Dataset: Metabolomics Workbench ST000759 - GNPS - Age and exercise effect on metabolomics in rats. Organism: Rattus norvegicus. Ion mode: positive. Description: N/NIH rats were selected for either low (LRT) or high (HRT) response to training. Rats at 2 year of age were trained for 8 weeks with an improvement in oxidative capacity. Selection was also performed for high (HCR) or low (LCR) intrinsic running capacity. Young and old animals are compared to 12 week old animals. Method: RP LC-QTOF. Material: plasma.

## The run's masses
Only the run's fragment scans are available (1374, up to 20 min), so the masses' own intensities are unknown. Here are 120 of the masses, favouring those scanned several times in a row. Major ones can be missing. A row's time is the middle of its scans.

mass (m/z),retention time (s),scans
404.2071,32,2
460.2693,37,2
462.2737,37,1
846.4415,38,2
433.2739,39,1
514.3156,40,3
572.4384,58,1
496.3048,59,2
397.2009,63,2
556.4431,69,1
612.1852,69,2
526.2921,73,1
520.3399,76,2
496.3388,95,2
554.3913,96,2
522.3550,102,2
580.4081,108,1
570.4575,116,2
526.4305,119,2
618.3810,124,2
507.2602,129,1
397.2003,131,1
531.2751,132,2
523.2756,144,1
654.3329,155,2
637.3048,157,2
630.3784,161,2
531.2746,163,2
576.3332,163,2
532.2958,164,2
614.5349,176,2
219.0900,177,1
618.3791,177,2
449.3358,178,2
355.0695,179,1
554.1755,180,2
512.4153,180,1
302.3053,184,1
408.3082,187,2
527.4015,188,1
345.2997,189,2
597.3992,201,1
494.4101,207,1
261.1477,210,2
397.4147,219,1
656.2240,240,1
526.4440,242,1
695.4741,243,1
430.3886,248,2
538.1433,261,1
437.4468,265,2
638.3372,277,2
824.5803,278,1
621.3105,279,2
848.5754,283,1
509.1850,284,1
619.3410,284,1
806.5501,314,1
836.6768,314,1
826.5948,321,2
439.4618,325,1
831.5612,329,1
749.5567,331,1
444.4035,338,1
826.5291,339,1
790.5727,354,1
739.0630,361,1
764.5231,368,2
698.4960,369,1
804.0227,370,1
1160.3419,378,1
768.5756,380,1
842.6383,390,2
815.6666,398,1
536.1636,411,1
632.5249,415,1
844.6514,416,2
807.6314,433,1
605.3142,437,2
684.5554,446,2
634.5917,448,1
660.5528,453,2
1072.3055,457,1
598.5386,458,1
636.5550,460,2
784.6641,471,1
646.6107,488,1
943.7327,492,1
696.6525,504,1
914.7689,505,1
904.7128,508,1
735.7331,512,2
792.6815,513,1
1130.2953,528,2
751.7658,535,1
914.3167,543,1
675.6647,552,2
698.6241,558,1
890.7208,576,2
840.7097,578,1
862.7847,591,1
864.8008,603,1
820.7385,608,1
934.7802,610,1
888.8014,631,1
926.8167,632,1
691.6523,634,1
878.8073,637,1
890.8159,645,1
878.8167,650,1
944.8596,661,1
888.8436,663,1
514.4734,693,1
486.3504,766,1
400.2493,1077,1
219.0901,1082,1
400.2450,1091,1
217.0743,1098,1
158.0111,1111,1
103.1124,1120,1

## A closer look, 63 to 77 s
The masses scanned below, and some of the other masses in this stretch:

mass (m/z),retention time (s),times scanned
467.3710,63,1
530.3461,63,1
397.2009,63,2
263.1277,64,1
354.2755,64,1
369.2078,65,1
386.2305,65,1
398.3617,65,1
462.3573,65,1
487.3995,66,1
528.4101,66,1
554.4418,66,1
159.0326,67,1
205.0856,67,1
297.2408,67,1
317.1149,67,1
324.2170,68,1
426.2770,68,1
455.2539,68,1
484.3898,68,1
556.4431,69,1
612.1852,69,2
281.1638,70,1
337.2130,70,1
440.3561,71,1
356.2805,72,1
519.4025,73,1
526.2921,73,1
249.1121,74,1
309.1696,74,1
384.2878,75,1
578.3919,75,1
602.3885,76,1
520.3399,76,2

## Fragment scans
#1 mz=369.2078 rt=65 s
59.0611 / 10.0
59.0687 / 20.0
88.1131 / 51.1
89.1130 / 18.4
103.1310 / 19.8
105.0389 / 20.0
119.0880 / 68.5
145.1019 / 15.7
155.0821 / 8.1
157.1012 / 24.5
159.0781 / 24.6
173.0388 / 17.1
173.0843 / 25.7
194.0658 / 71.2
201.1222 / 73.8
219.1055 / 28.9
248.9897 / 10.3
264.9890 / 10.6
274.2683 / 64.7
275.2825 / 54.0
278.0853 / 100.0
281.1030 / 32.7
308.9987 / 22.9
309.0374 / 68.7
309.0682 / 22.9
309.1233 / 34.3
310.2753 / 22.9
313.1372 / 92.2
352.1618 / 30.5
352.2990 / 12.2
Ion formula probably C23H29O4+. This scan alone may not settle the call.

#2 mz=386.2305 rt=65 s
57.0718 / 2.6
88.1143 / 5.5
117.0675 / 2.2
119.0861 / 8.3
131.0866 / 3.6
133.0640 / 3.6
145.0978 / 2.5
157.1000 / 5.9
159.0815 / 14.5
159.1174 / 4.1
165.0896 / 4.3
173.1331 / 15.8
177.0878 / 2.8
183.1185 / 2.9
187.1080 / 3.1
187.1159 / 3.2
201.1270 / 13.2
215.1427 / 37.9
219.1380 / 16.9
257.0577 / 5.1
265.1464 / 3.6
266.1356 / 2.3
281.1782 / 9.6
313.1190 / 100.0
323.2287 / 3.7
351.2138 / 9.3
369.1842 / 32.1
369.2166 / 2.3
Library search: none. Formula: undetermined. By mass alone: 173.1331 C13H17+, 119.0861 C9H11+.

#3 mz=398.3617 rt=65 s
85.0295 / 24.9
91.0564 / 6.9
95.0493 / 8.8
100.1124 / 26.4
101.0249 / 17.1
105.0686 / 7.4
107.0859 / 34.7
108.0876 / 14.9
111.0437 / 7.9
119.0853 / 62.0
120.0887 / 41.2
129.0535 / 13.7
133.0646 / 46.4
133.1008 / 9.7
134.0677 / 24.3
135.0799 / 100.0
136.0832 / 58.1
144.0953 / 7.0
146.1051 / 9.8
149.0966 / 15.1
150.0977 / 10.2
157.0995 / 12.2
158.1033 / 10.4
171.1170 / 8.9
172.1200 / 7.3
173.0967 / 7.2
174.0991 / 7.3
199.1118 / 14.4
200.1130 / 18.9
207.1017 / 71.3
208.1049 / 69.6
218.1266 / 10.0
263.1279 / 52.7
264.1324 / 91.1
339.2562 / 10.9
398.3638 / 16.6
Ion formula probably C24H48NO3+. This scan alone may not settle the call.

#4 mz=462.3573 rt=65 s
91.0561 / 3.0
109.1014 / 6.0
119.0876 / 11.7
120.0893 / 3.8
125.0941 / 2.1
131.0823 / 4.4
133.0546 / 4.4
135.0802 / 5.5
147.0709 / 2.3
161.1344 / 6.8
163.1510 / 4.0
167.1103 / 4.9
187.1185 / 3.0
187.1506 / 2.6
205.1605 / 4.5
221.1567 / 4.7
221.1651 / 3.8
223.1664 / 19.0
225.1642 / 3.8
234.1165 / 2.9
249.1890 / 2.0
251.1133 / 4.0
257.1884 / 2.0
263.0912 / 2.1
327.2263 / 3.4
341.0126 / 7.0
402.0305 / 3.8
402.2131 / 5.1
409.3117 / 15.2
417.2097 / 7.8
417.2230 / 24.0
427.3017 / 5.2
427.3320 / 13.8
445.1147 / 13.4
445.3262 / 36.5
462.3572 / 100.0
Ion formula probably C28H48NO4+.

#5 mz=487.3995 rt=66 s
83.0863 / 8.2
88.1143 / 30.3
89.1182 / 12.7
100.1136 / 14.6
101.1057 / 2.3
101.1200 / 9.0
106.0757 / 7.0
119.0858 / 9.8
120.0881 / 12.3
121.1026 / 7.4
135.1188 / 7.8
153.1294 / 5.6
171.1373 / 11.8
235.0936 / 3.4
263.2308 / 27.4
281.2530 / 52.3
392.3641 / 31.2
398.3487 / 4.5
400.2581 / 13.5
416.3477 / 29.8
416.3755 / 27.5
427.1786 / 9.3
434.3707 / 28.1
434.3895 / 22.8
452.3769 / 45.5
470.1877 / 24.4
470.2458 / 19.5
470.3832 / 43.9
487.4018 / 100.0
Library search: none. Formula: undetermined. By mass alone: 119.0858 C9H11+, 83.0863 C6H11+.

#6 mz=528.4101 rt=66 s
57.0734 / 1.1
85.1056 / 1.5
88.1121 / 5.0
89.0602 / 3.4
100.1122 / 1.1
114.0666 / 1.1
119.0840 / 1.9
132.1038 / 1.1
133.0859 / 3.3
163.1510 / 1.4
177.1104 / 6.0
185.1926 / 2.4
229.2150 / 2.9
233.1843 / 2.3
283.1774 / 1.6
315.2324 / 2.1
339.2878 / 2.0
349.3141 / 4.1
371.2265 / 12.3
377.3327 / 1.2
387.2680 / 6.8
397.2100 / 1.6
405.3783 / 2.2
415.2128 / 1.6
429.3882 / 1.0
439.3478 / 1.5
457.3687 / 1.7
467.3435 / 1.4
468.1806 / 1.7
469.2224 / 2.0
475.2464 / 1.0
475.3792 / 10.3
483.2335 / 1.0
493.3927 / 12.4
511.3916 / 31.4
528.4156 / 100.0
Ion formula C26H58NO9+; adduct and structure open. This scan alone may not settle the call.

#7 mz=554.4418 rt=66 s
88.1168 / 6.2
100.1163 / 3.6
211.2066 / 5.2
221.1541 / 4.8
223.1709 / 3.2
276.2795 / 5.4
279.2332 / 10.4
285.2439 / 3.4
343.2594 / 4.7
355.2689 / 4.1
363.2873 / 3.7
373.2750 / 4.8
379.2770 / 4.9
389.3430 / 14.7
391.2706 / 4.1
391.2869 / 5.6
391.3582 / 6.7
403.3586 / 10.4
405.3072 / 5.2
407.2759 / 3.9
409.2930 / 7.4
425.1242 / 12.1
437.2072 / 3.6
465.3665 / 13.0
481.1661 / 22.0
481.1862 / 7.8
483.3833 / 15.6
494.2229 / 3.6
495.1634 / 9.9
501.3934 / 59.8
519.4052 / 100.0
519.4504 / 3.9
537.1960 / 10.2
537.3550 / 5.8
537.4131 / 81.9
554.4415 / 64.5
Ion formula probably C32H60NO6+. (p = 0.59).
Assigned peaks: 211.2066: C14H27O+; 221.1541: C14H21O2+; 279.2332: C18H31O2+; 389.3430: C26H45O2+ loss of C6H15NO4; 391.3582: C26H47O2+ loss of C6H13NO4; 403.3586: C27H47O2+ loss of C5H13NO4; 483.3833: C32H51O3+; 501.3934: C32H53O4+ loss of 2 H2O + NH3; 519.4052: C32H55O5+ loss of H2O + NH3; 537.4131: C32H57O6+ loss of NH3; 554.4415: C32H60NO6+ precursor
Structure candidates for C32H56O6 [M+NH4]+, most likely first: 2,3-bis(2-oxotetradecyl)but-2-enedioic acid, CCCCCCCCCCCCC(=O)CC(C(=O)O)=C(CC(=O)CCCCCCCCCCCC)C(=O)O (6%); CCCCCCC1CC(C2CCC(C(=O)O)C(O)C2)C(CCCCCC)CC1C1CCC(C(=O)O)C(O)C1 (4%); something else (90%)

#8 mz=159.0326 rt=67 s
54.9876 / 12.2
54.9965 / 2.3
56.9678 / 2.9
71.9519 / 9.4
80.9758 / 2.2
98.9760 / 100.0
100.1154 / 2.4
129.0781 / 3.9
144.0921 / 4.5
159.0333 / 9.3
Reads as inorganic or metal-containing ion. (p = 0.80)

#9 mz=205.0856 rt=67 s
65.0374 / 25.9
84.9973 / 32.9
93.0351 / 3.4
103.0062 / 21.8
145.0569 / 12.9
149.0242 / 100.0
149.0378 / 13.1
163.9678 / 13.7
Ion formula C12H13O3+; adduct and structure open. This scan alone may not settle the call.

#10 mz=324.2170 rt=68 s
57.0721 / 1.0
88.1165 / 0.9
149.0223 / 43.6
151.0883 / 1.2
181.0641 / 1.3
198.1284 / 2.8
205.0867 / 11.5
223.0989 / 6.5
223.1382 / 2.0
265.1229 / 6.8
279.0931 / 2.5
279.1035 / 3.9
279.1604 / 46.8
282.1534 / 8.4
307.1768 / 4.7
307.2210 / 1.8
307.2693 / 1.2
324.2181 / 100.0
Ion formula probably C18H30NO4+. This scan alone may not settle the call.

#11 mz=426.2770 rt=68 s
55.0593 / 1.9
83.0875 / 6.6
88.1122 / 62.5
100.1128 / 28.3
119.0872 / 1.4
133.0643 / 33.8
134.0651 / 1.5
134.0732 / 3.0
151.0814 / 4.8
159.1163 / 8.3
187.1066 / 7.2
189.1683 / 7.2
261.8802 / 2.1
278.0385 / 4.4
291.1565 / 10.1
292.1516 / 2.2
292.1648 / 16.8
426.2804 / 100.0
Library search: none. Formula: undetermined. By mass alone: 100.1128 C6H14N+, 88.1122 C5H14N+.

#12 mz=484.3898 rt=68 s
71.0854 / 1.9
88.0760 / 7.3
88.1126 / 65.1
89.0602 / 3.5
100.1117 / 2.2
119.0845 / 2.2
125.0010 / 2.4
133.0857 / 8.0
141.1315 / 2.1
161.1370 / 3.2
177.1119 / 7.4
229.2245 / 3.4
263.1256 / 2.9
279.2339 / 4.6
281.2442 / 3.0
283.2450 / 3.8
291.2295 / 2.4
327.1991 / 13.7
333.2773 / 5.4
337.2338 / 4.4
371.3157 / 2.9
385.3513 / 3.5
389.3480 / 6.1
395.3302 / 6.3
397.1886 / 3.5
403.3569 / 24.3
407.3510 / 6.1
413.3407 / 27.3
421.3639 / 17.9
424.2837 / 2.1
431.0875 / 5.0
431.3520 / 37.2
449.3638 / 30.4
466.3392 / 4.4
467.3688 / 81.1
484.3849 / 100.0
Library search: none. Formula: undetermined. By mass alone: 88.1126 C5H14N+, 88.0760 C4H10NO+.

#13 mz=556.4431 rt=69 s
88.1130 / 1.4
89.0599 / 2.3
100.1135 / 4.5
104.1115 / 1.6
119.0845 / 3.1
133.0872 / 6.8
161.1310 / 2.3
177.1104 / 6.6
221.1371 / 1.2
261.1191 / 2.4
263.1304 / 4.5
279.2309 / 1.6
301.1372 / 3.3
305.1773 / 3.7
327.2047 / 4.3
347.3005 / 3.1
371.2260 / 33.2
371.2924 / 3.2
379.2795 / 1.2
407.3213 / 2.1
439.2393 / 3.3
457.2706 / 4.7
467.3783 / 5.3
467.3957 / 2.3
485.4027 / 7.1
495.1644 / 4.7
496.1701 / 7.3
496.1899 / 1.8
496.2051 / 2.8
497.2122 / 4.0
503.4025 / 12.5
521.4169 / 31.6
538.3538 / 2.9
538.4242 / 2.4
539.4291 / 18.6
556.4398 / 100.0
Ion formula probably C28H62NO9+. This scan alone may not settle the call.

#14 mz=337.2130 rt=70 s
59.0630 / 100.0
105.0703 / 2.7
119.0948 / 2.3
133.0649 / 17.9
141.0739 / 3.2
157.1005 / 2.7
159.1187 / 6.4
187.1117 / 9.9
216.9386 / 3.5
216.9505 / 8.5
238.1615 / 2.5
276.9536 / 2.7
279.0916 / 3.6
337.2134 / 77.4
Ion formula probably C18H34KO3+. This ion alone may not settle the call.

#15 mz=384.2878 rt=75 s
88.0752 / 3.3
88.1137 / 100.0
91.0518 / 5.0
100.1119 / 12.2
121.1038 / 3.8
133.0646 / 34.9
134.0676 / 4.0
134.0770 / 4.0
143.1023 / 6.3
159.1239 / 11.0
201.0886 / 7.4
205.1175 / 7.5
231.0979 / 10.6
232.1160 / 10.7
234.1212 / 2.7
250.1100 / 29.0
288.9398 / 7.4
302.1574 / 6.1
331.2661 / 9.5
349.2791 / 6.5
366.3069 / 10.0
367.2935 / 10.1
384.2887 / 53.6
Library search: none. Formula: undetermined. By mass alone: 159.1239 C6H15N4O+, 100.1119 C6H14N+.

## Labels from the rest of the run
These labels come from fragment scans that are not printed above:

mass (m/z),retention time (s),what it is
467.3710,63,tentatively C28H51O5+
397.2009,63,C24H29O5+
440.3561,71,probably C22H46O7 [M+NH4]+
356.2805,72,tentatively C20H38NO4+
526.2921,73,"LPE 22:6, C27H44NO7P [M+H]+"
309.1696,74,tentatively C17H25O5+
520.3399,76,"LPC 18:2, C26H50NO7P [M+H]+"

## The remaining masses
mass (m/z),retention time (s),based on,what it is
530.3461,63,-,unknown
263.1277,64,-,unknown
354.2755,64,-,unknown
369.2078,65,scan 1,tentatively C23H29O4+
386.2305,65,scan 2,unknown
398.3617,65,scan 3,tentatively C24H48NO3+
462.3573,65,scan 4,tentatively C28H48NO4+
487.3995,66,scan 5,unknown
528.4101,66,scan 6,probably C26H58NO9+
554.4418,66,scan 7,tentatively C32H60NO6+
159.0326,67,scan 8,probably an inorganic or metal-containing ion
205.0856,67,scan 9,probably C12H13O3+
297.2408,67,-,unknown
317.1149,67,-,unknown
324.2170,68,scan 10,tentatively C18H30NO4+
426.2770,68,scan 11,unknown
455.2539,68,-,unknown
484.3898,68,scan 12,unknown
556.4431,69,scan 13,tentatively C28H62NO9+
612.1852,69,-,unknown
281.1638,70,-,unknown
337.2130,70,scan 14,tentatively C18H34KO3+
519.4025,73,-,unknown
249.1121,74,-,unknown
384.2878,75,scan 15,unknown
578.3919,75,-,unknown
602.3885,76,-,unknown